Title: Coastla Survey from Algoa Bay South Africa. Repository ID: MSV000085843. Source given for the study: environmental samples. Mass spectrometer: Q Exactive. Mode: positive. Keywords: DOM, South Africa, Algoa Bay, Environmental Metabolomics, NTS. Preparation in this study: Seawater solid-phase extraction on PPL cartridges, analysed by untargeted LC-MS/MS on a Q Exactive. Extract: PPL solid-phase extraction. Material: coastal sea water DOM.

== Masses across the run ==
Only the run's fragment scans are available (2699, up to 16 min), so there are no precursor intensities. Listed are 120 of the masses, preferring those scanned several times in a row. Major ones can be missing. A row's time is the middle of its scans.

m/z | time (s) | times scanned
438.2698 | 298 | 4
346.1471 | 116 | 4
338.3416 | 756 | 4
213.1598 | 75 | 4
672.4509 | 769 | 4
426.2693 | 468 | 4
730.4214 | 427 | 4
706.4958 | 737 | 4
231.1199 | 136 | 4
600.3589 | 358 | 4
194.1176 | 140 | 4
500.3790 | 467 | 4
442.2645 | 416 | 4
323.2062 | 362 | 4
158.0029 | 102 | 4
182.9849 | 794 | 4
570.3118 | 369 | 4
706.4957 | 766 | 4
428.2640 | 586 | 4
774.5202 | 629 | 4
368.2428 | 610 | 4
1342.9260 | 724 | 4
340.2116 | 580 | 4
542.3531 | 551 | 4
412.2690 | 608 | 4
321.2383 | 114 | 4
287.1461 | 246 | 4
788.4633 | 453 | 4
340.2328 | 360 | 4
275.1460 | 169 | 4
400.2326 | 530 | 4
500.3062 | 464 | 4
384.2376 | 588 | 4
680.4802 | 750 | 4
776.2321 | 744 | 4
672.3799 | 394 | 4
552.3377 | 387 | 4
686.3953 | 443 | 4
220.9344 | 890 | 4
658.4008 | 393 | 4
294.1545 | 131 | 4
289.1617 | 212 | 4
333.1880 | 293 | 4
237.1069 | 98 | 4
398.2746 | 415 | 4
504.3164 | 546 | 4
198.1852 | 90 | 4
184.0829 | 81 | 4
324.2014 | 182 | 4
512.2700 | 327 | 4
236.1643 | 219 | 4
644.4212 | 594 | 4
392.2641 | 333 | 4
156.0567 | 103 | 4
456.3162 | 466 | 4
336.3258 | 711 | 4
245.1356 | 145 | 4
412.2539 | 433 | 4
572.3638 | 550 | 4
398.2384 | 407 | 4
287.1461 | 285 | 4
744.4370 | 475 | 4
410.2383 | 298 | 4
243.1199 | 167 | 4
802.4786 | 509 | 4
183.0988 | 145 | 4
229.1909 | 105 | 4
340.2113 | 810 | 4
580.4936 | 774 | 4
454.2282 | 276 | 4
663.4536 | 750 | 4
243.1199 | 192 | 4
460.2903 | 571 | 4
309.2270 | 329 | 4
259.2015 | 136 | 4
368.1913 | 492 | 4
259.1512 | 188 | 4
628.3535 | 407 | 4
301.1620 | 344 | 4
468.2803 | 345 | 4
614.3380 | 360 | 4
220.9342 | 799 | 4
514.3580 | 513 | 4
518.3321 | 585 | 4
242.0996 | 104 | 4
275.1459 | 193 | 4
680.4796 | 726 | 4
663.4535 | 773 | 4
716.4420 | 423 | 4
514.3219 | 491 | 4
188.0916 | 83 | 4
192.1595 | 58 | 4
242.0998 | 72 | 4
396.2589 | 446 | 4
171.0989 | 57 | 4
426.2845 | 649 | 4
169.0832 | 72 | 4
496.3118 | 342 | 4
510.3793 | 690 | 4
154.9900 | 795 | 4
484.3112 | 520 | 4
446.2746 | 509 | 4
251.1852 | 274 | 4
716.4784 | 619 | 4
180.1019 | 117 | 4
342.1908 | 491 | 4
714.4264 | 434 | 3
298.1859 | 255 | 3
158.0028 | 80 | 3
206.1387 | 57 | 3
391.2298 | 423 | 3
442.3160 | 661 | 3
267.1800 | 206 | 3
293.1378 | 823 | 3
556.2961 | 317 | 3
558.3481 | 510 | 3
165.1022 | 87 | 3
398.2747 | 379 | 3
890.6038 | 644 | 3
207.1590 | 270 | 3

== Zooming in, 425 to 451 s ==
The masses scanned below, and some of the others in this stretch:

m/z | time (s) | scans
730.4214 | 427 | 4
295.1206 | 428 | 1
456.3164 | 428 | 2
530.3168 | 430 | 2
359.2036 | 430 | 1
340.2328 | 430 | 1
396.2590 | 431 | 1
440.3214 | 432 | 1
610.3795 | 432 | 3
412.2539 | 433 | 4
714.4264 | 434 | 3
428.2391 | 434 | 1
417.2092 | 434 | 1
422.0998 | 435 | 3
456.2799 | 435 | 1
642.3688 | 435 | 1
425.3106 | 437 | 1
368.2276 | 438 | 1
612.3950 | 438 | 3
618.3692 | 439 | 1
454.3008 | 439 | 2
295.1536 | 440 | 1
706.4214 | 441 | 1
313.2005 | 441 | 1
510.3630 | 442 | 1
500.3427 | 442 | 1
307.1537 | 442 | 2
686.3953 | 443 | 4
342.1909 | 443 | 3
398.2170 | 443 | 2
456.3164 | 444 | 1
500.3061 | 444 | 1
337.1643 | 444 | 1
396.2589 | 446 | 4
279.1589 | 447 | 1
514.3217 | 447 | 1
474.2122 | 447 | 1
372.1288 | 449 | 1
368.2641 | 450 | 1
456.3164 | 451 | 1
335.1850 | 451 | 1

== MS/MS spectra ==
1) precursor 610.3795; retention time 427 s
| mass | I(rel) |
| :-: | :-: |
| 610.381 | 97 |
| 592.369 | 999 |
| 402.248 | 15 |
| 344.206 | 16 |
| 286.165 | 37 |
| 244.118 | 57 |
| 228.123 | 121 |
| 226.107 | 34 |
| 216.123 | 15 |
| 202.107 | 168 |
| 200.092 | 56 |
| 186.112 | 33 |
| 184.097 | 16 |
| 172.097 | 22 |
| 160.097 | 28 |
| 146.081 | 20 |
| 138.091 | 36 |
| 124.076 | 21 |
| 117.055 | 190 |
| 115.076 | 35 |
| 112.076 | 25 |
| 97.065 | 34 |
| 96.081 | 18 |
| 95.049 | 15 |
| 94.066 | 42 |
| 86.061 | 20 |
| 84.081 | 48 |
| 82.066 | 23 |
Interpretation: Best formula C29H55NO12 as [M+H]+; not identified further.
Peaks: 84.081 C5H10N+; 94.066 C6H8N+; 117.055 C5H9O3+; 200.092 C9H14NO4+; 202.107 C9H16NO4+; 228.123 C11H18NO4+; 244.118 C11H18NO5+; 592.369 C29H54NO11+; 610.381 precursor

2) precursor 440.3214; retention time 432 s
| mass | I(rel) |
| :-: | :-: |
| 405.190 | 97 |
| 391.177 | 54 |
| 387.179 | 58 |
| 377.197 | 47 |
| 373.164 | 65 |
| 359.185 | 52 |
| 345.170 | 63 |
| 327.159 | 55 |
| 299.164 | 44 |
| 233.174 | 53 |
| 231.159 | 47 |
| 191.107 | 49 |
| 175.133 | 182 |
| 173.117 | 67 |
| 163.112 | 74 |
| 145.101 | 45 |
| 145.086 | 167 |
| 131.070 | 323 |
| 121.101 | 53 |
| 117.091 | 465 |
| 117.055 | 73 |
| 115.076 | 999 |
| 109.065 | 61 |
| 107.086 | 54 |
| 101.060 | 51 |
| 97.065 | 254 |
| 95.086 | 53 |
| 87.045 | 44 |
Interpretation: Ion C21H46NO8+, likely [M+NH4]+ of C21H42O8; structure open. Estimated probability 0.87.
Peaks: 87.045 C4H7O2+; 95.086 C7H11+; 97.065 C6H9O+; 101.060 C5H9O2+; 107.086 C8H11+; 109.065 C7H9O+; 115.076 C6H11O2+; 117.055 C5H9O3+; 117.091 C6H13O2+; 121.101 C9H13+; 131.070 C6H11O3+; 145.086 C7H13O3+; 145.101 C11H13+; 163.112 C11H15O+; 173.117 C9H17O3+; 175.133 C9H19O3+; 191.107 C12H15O2+; 231.159 C12H23O4+

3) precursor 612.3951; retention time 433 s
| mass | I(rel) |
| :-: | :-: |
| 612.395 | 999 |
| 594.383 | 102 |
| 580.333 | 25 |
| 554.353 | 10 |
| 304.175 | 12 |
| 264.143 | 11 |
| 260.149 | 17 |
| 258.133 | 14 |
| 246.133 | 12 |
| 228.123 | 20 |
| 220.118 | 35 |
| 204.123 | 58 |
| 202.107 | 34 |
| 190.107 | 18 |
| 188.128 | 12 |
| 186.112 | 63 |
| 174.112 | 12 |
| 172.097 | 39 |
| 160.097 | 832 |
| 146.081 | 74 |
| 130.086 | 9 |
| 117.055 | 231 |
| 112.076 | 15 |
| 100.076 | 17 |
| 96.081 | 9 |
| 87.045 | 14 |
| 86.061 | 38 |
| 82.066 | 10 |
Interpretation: Best formula C29H57NO12 as [M+H]+; not identified further.
Peaks: 86.061 C4H8NO+; 117.055 C5H9O3+; 146.081 C6H12NO3+; 160.097 C7H14NO3+; 172.097 C8H14NO3+; 186.112 C9H16NO3+; 202.107 C9H16NO4+; 204.123 C9H18NO4+; 220.118 C9H18NO5+; 612.395 precursor

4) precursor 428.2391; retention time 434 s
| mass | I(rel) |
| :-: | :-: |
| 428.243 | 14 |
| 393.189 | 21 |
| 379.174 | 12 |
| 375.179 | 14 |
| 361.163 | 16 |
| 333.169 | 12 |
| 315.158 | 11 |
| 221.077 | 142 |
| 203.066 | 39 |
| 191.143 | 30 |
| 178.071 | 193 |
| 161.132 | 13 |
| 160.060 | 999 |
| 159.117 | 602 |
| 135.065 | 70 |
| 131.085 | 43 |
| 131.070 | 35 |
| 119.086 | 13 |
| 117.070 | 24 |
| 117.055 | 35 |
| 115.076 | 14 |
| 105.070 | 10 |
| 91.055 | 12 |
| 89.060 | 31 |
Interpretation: By mass alone: 159.117 C12H15+, 135.065 C5H11O4+. Formula: undetermined. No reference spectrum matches.

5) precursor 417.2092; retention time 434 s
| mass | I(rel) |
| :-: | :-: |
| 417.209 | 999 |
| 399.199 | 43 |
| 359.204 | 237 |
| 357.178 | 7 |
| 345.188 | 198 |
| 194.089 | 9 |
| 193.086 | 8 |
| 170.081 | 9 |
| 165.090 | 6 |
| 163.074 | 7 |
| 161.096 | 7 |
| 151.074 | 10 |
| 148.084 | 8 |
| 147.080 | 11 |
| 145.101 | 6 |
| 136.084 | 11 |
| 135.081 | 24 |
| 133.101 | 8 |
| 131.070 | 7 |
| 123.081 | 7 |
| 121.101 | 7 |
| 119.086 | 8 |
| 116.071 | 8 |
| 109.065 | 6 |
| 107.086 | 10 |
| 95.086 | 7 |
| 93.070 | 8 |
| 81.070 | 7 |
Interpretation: Ion C18H34NaO9+, likely [M+Na]+ of C18H34O9; structure open. Estimated probability 0.88. Class: Carboxylic acids and derivatives. A better scan would help confirm this.
Chance of each structure for C18H34O9 [M+Na]+: O=C(O)CCOCCCOCCCOCCCOCCCOCCC(=O)O (in silico): 0.14; C=CCOCCOCCOCCOCCOCCOCCOCCC(=O)O: 0.07; something else: 0.79
Peaks: 107.086 C8H11+; 135.081 C9H11O+; 147.080 C10H11O+; 151.074 C7H12NaO2+; 345.188 C15H30NaO7+; 359.204 C16H32NaO7+; 399.199 C18H32NaO8+; 417.209 precursor

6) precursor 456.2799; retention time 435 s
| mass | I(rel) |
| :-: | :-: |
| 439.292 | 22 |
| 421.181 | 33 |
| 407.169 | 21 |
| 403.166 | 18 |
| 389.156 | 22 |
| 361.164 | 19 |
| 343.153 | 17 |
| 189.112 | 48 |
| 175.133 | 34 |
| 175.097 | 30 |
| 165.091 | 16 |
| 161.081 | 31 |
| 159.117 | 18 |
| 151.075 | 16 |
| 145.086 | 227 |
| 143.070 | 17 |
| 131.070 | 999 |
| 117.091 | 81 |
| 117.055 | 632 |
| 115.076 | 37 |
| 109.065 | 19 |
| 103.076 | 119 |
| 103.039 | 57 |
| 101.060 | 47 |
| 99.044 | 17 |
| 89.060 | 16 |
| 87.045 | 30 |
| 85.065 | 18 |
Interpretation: Ion C20H42NO10+, likely [M+NH4]+ of C20H38O10; structure open. Estimated probability 0.74.
Peaks: 101.060 C5H9O2+; 103.039 C4H7O3+; 103.076 C5H11O2+; 117.055 C5H9O3+; 117.091 C6H13O2+; 131.070 C6H11O3+; 145.086 C7H13O3+; 189.112 C9H17O4+

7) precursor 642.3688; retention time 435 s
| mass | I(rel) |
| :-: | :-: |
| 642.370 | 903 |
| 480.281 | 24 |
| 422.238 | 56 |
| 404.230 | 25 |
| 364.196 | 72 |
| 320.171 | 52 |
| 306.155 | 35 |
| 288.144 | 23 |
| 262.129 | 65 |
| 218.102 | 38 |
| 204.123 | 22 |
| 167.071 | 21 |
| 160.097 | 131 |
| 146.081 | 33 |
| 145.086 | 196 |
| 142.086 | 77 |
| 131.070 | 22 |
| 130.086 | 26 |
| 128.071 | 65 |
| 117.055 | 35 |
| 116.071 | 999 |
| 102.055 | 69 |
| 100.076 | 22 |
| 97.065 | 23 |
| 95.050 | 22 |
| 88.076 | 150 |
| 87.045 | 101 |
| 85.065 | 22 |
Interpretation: The ion is best explained as C29H56NO14+.
Peaks: 87.045 C4H7O2+; 88.076 C4H10NO+; 102.055 C4H8NO2+; 116.071 C5H10NO2+; 128.071 C6H10NO2+; 142.086 C7H12NO2+; 145.086 C7H13O3+; 160.097 C7H14NO3+; 262.129 C11H20NO6+; 320.171 C14H26NO7+; 364.196 C16H30NO8+; 642.370 precursor

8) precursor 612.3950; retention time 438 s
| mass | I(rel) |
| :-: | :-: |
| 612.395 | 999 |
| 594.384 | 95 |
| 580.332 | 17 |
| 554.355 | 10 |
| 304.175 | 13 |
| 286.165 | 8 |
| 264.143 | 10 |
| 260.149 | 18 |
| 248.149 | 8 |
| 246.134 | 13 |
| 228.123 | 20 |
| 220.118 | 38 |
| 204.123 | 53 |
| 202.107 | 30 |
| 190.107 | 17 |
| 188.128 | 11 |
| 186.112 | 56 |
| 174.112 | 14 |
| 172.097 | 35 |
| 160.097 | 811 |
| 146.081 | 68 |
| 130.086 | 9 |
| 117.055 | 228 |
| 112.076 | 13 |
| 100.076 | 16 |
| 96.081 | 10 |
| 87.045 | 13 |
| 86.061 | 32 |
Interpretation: Formula only (level 4): C29H57NO12, [M+H]+.
Peaks: 117.055 C5H9O3+; 146.081 C6H12NO3+; 160.097 C7H14NO3+; 172.097 C8H14NO3+; 186.112 C9H16NO3+; 204.123 C9H18NO4+; 220.118 C9H18NO5+; 612.395 precursor

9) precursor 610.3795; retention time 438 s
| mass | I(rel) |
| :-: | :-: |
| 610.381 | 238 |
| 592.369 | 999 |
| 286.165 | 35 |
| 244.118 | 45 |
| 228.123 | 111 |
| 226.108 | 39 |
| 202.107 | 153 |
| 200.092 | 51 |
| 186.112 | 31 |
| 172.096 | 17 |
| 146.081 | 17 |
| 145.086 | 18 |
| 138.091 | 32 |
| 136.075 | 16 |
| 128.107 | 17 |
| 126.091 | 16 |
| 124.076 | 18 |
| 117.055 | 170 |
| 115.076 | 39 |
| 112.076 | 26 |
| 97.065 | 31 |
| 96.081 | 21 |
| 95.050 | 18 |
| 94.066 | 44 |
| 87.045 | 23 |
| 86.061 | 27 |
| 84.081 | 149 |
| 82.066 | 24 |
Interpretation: C29H56NO12+ fits the precursor's mass; [M+H]+ of C29H55NO12. Structure not assigned.
Peaks: 84.081 C5H10N+; 94.066 C6H8N+; 117.055 C5H9O3+; 200.092 C9H14NO4+; 202.107 C9H16NO4+; 228.123 C11H18NO4+; 244.118 C11H18NO5+; 592.369 C29H54NO11+; 610.381 precursor

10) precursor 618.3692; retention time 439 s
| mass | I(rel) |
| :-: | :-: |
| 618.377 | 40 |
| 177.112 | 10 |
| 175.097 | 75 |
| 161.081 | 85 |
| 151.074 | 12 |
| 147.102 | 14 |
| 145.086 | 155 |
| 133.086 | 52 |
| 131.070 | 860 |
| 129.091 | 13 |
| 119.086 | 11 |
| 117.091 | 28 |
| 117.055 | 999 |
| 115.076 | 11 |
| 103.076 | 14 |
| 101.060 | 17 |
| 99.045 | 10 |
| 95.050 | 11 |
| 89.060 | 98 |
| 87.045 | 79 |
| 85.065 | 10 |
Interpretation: Ion C27H56NO14+, likely [M+NH4]+ of C27H52O14; structure open. Estimated probability 0.99. Class: Carboxylic acids and derivatives.
Chance of each structure: COC(=O)COCCOCCOCCOCCOCCOCCOCCOCCOCCOCC(=O)OC(C)(C)C as [M+NH4]+: 0.08; CCOC(=O)CCOCCOCCOCCOCCOCCOCCOCCOCCOCCOCCC(=O)OC as [M+NH4]+: 0.08; NCCOCCOCCOCCOCCOCCOCCOCCOCCOCCOCCOCCOCCC(=O)O as [M+H]+: 0.04; something else: 0.80
Peaks: 87.045 C4H7O2+; 89.060 C4H9O2+; 117.055 C5H9O3+; 131.070 C6H11O3+; 133.086 C6H13O3+; 145.086 C7H13O3+; 161.081 C7H13O4+; 175.097 C8H15O4+; 618.377 precursor

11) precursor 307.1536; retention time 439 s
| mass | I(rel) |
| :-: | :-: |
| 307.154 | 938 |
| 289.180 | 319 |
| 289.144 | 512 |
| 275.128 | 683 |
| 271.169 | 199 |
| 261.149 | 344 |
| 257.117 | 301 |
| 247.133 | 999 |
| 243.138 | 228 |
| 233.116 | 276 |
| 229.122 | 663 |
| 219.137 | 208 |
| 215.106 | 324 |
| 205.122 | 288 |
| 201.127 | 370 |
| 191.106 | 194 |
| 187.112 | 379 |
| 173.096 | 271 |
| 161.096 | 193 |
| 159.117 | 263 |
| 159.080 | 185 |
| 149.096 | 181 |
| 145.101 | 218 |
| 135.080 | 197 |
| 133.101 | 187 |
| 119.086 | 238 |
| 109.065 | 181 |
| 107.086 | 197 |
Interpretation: Ion formula C17H23O5+; adduct and structure open. Estimated probability 1.00.
Peaks: 107.086 C8H11+; 109.065 C7H9O+; 119.086 C9H11+; 133.101 C10H13+; 135.080 C9H11O+; 145.101 C11H13+; 149.096 C10H13O+; 159.080 C11H11O+; 159.117 C12H15+; 161.096 C11H13O+; 173.096 C12H13O+; 187.112 C13H15O+; 191.106 C12H15O2+; 201.127 C14H17O+; 205.122 C13H17O2+; 215.106 C14H15O2+; 229.122 C15H17O2+; 243.138 C16H19O2+; 247.133 C15H19O3+; 257.117 C16H17O3+; 261.149 C16H21O3+; 275.128 C16H19O4+; 289.144 C17H21O4+; 307.154 precursor

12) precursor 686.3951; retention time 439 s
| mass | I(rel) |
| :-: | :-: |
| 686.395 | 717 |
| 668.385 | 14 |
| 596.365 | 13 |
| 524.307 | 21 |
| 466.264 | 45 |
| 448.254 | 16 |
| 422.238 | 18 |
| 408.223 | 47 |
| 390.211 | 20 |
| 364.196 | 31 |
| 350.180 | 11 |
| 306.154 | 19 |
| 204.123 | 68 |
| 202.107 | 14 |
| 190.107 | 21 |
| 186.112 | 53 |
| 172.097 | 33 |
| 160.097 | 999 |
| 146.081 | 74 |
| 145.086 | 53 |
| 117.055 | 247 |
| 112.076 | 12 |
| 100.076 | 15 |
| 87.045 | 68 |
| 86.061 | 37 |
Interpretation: Candidate ion formulas, none certain: C35H62NO8P2+, score 0.64. The first would be C35H61NO8P2 as [M+H]+. If C35H62NO8P2+: fragment formulas: 466.264 C25H42NO3P2+, 204.123 C9H18NO4+, 186.112 C9H16NO3+, 160.097 C7H14NO3+, 146.081 C6H12NO3+, 145.086 C7H13O3+, 117.055 C5H9O3+, 87.045 C4H7O2+. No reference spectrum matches.

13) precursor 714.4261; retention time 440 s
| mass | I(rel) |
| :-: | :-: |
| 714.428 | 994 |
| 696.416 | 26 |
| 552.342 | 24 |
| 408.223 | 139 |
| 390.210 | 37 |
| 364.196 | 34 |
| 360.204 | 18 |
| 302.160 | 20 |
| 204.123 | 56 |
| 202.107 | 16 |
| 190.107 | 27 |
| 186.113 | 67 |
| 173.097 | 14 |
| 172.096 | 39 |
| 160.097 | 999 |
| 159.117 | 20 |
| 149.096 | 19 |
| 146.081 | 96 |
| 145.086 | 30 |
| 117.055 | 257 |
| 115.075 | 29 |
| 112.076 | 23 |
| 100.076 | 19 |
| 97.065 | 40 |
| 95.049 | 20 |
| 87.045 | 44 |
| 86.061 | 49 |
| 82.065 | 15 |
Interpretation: By mass alone: 160.097 C7H14NO3+, 146.081 C6H12NO3+, 117.055 C5H9O3+. Formula: undetermined. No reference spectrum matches.

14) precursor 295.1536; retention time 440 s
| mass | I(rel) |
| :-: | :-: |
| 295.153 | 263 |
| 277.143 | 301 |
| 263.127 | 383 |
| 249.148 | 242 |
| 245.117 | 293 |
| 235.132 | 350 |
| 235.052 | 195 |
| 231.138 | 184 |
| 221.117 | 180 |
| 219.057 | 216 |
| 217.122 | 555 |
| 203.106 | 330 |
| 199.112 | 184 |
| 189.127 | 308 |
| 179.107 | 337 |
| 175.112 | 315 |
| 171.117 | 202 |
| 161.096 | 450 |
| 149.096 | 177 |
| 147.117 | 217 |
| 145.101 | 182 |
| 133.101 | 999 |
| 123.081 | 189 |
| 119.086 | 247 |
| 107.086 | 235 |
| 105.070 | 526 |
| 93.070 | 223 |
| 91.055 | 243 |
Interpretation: Ion C16H23O5+, likely [M+H]+ of C16H22O5; structure open. Estimated probability 0.86.
Peaks: 91.055 C7H7+; 93.070 C7H9+; 105.070 C8H9+; 107.086 C8H11+; 119.086 C9H11+; 123.081 C8H11O+; 133.101 C10H13+; 145.101 C11H13+; 147.117 C11H15+; 149.096 C10H13O+; 161.096 C11H13O+; 171.117 C13H15+; 175.112 C12H15O+; 179.107 C11H15O2+; 189.127 C13H17O+; 199.112 C14H15O+; 203.106 C13H15O2+; 217.122 C14H17O2+; 221.117 C13H17O3+; 231.138 C15H19O2+; 235.132 C14H19O3+; 249.148 C15H21O3+; 295.153 precursor

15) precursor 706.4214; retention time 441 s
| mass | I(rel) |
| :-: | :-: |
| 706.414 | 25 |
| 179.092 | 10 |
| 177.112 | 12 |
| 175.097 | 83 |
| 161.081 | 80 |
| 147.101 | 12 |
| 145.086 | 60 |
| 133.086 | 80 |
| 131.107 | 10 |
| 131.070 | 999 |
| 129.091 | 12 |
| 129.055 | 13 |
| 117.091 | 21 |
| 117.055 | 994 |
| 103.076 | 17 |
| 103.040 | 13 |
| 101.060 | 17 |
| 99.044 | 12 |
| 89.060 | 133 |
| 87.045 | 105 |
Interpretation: Candidate ion formulas, none certain: C31H64NO16+, score 0.62. The first would be C31H60O16 as [M+NH4]+. If C31H64NO16+: fragments: 175.097 C8H15O4+, 161.081 C7H13O4+, 145.086 C7H13O3+, 133.086 C6H13O3+, 131.070 C6H11O3+, 117.055 C5H9O3+, 89.060 C4H9O2+, 87.045 C4H7O2+. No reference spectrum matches.

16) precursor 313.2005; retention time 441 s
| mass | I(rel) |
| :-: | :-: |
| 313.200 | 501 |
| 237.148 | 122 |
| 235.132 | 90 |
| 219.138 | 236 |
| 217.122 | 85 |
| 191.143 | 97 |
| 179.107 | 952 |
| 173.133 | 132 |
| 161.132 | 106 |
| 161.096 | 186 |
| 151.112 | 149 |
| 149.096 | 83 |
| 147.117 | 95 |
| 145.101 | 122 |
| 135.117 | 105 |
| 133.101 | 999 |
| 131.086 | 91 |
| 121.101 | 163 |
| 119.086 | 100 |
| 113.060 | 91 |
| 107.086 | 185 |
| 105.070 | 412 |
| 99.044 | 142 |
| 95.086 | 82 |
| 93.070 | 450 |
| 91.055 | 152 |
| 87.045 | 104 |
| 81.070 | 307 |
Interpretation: Candidate ion formulas, none certain: C17H29O5+, score 0.84. If C17H29O5+: assigned product ions: 237.148 C14H21O3+, 219.138 C14H19O2+, 217.122 C14H17O2+, 191.143 C13H19O+, 179.107 C11H15O2+, 161.132 C12H17+, 161.096 C11H13O+, 151.112 C10H15O+, 149.096 C10H13O+, 147.117 C11H15+, 145.101 C11H13+, 135.117 C10H15+, 133.101 C10H13+, 131.086 C10H11+, 121.101 C9H13+, 119.086 C9H11+, 113.060 C6H9O2+, 107.086 C8H11+, 105.070 C8H9+, 99.044 C5H7O2+, 95.086 C7H11+, 93.070 C7H9+, 91.055 C7H7+, 87.045 C4H7O2+, 81.070 C6H9+. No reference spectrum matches. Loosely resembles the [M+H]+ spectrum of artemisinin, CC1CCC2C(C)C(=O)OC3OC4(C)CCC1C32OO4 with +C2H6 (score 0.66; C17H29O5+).

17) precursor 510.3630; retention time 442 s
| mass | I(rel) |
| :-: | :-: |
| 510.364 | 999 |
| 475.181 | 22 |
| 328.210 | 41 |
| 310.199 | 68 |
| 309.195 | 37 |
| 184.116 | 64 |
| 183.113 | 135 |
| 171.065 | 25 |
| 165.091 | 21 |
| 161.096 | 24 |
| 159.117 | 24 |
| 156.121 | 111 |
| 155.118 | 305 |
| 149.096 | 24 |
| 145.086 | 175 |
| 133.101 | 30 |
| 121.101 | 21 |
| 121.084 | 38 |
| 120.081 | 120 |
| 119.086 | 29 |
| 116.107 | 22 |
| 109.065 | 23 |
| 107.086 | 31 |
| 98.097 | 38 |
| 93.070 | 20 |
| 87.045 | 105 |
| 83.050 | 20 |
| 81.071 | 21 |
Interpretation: By mass alone: 171.065 C8H11O4+, 165.091 C10H13O2+, 161.096 C11H13O+, 159.117 C12H15+, 155.118 C8H15N2O+, 149.096 C10H13O+, 145.086 C7H13O3+, 133.101 C10H13+, 121.101 C9H13+, 120.081 C8H10N+, 119.086 C9H11+, 116.107 C6H14NO+, 109.065 C7H9O+, 107.086 C8H11+, 98.097 C6H12N+, 93.070 C7H9+, 87.045 C4H7O2+, 83.050 C5H7O+. Possible markers: 120.081 (phenylalanine immonium). Formula: undetermined. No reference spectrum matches.

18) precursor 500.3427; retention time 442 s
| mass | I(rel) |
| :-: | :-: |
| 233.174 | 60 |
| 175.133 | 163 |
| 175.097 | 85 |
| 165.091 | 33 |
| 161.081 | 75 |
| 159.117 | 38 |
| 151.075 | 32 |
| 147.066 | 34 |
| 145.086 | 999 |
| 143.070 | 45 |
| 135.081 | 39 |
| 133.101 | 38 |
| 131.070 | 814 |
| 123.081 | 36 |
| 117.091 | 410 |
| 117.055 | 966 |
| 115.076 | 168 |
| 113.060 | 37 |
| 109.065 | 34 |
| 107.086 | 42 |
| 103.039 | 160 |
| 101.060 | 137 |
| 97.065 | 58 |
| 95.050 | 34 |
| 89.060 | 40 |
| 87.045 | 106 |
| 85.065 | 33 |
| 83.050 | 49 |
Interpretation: Ion C23H50NO10+, likely [M+NH4]+ of C23H46O10; structure open. Estimated probability 0.93.
Peaks: 83.050 C5H7O+; 87.045 C4H7O2+; 89.060 C4H9O2+; 97.065 C6H9O+; 101.060 C5H9O2+; 103.039 C4H7O3+; 107.086 C8H11+; 115.076 C6H11O2+; 117.055 C5H9O3+; 117.091 C6H13O2+; 131.070 C6H11O3+; 143.070 C7H11O3+; 145.086 C7H13O3+; 161.081 C7H13O4+; 175.097 C8H15O4+; 175.133 C9H19O3+; 233.174 C12H25O4+

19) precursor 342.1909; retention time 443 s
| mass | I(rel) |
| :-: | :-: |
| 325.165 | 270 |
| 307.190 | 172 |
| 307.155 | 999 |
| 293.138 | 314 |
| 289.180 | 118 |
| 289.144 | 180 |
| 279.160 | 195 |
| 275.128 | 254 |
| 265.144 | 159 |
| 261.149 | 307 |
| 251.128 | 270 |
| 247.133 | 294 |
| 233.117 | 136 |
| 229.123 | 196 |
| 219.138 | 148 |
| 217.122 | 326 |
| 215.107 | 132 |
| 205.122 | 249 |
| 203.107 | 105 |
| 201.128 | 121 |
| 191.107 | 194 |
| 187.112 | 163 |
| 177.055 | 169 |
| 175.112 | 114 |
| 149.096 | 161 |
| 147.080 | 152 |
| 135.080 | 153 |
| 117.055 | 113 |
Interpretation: Ion C17H28NO6+, likely [M+NH4]+ of C17H24O6; structure open. Estimated probability 0.99.
Peaks: 117.055 C5H9O3+; 135.080 C9H11O+; 147.080 C10H11O+; 149.096 C10H13O+; 175.112 C12H15O+; 177.055 C10H9O3+; 187.112 C13H15O+; 191.107 C12H15O2+; 201.128 C14H17O+; 205.122 C13H17O2+; 215.107 C14H15O2+; 217.122 C14H17O2+; 219.138 C14H19O2+; 229.123 C15H17O2+; 233.117 C14H17O3+; 247.133 C15H19O3+; 251.128 C14H19O4+; 261.149 C16H21O3+; 265.144 C15H21O4+; 275.128 C16H19O4+; 279.160 C16H23O4+; 289.144 C17H21O4+; 293.138 C16H21O5+; 307.155 C17H23O5+; 325.165 C17H25O6+

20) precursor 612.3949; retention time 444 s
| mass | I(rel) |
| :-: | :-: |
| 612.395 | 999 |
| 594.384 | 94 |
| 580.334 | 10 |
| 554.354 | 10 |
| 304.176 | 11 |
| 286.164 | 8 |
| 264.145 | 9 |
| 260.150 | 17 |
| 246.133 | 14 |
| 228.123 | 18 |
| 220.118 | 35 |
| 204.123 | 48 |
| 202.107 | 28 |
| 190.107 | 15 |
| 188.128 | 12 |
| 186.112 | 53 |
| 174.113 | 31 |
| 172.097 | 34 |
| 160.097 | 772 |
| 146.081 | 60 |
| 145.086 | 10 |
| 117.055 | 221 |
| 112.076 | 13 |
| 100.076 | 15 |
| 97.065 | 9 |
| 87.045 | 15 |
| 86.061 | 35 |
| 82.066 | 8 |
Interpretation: Best formula C29H57NO12 as [M+H]+; not identified further.
Peaks: 86.061 C4H8NO+; 117.055 C5H9O3+; 146.081 C6H12NO3+; 160.097 C7H14NO3+; 172.097 C8H14NO3+; 186.112 C9H16NO3+; 204.123 C9H18NO4+; 220.118 C9H18NO5+; 594.384 C29H56NO11+; 612.395 precursor

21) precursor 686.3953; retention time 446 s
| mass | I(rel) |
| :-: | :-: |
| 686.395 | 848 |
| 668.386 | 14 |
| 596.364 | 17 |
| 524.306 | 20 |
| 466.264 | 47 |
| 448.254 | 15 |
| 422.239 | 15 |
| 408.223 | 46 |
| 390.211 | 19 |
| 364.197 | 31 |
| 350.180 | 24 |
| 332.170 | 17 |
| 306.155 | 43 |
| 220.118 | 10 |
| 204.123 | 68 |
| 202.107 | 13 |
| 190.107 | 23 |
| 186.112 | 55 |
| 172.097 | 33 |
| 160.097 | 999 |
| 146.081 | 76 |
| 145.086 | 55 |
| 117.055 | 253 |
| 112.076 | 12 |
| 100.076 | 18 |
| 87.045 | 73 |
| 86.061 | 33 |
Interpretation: The ion is best explained as C31H60NO15+.
Peaks: 87.045 C4H7O2+; 117.055 C5H9O3+; 145.086 C7H13O3+; 146.081 C6H12NO3+; 160.097 C7H14NO3+; 186.112 C9H16NO3+; 204.123 C9H18NO4+; 306.155 C13H24NO7+; 408.223 C18H34NO9+; 466.264 C21H40NO10+; 686.395 precursor

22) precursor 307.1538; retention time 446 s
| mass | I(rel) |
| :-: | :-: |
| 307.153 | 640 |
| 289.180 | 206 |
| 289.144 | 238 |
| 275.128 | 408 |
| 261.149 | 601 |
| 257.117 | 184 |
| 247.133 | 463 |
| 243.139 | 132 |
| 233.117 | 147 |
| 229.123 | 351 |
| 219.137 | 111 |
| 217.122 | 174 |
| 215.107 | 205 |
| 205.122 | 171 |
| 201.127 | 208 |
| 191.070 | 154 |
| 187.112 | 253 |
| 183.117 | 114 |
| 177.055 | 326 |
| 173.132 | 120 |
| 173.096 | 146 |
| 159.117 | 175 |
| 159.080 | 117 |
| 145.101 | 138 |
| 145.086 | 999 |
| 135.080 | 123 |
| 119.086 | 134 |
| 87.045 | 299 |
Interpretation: Ion formula C17H23O5+; adduct and structure open. Estimated probability 1.00.
Peaks: 87.045 C4H7O2+; 119.086 C9H11+; 135.080 C9H11O+; 145.086 C7H13O3+; 145.101 C11H13+; 159.080 C11H11O+; 159.117 C12H15+; 173.096 C12H13O+; 173.132 C13H17+; 177.055 C10H9O3+; 183.117 C14H15+; 187.112 C13H15O+; 191.070 C11H11O3+; 201.127 C14H17O+; 205.122 C13H17O2+; 215.107 C14H15O2+; 217.122 C14H17O2+; 219.137 C14H19O2+; 229.123 C15H17O2+; 233.117 C14H17O3+; 243.139 C16H19O2+; 247.133 C15H19O3+; 257.117 C16H17O3+; 261.149 C16H21O3+; 275.128 C16H19O4+; 289.144 C17H21O4+; 307.153 precursor

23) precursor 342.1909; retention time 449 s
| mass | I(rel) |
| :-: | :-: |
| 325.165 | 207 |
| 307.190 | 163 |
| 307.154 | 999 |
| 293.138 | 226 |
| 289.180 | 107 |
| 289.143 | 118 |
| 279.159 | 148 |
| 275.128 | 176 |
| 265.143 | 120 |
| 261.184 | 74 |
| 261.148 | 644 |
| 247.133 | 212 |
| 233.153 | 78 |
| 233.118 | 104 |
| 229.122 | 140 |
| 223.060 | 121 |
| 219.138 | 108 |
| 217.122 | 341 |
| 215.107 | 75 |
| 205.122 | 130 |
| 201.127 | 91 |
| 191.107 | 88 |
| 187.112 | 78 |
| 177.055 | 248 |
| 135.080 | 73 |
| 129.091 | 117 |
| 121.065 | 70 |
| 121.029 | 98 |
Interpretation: Ion C17H28NO6+, likely [M+NH4]+ of C17H24O6; structure open. Estimated probability 0.99.
Peaks: 121.029 C7H5O2+; 121.065 C8H9O+; 129.091 C7H13O2+; 135.080 C9H11O+; 177.055 C10H9O3+; 187.112 C13H15O+; 191.107 C12H15O2+; 201.127 C14H17O+; 205.122 C13H17O2+; 215.107 C14H15O2+; 217.122 C14H17O2+; 219.138 C14H19O2+; 229.122 C15H17O2+; 233.118 C14H17O3+; 233.153 C15H21O2+; 247.133 C15H19O3+; 261.148 C16H21O3+; 265.143 C15H21O4+; 275.128 C16H19O4+; 279.159 C16H23O4+; 289.143 C17H21O4+; 293.138 C16H21O5+; 307.154 C17H23O5+; 325.165 C17H25O6+

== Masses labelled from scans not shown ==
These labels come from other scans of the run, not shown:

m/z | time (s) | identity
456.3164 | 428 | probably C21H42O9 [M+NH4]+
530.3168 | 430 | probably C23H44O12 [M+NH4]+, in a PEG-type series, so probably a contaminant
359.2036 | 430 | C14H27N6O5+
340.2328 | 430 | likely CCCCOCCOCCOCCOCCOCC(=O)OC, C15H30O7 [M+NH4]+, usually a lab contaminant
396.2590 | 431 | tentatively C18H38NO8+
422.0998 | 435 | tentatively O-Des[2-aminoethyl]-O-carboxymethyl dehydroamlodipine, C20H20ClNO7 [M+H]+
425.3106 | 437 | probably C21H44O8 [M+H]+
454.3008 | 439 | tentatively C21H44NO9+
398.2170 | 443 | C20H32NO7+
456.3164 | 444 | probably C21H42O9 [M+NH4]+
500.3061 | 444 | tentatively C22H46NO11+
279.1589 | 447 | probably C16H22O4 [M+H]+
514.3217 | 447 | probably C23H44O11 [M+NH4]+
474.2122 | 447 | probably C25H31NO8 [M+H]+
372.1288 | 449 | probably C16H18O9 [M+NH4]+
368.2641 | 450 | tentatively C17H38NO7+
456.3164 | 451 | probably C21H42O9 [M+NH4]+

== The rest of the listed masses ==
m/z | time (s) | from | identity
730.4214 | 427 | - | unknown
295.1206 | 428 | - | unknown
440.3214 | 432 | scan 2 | probably C21H42O8 [M+NH4]+
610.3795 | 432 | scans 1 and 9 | probably C29H55NO12 [M+H]+
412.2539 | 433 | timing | probably [M+NH4]+ of the molecule that gives 417.2092 (C18H34O9)
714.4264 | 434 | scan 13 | unknown
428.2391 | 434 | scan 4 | unknown
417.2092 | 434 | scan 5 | probably C18H34O9 [M+Na]+
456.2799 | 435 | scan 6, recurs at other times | probably C20H38O10 [M+NH4]+ (perhaps background, or a peak's tail)
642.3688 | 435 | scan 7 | C29H56NO14+
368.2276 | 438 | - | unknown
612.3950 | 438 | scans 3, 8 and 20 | probably C29H57NO12 [M+H]+
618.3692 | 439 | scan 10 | probably C27H52O14 [M+NH4]+
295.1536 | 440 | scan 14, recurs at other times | probably C16H22O5 [M+H]+ (perhaps background, or a peak's tail)
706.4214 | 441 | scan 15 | unknown
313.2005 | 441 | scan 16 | unknown
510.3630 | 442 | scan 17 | unknown
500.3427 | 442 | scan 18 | probably C23H46O10 [M+NH4]+
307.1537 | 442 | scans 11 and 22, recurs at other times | C17H23O5+ (perhaps background, or a peak's tail)
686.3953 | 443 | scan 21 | C31H60NO15+
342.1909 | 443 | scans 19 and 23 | probably C17H24O6 [M+NH4]+
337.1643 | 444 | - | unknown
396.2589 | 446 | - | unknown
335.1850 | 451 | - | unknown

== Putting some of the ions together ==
- At 434 s, 2 masses probably come from one molecule, C18H34O9: 417.2092 [M+Na]+ and 412.2539 [M+NH4]+.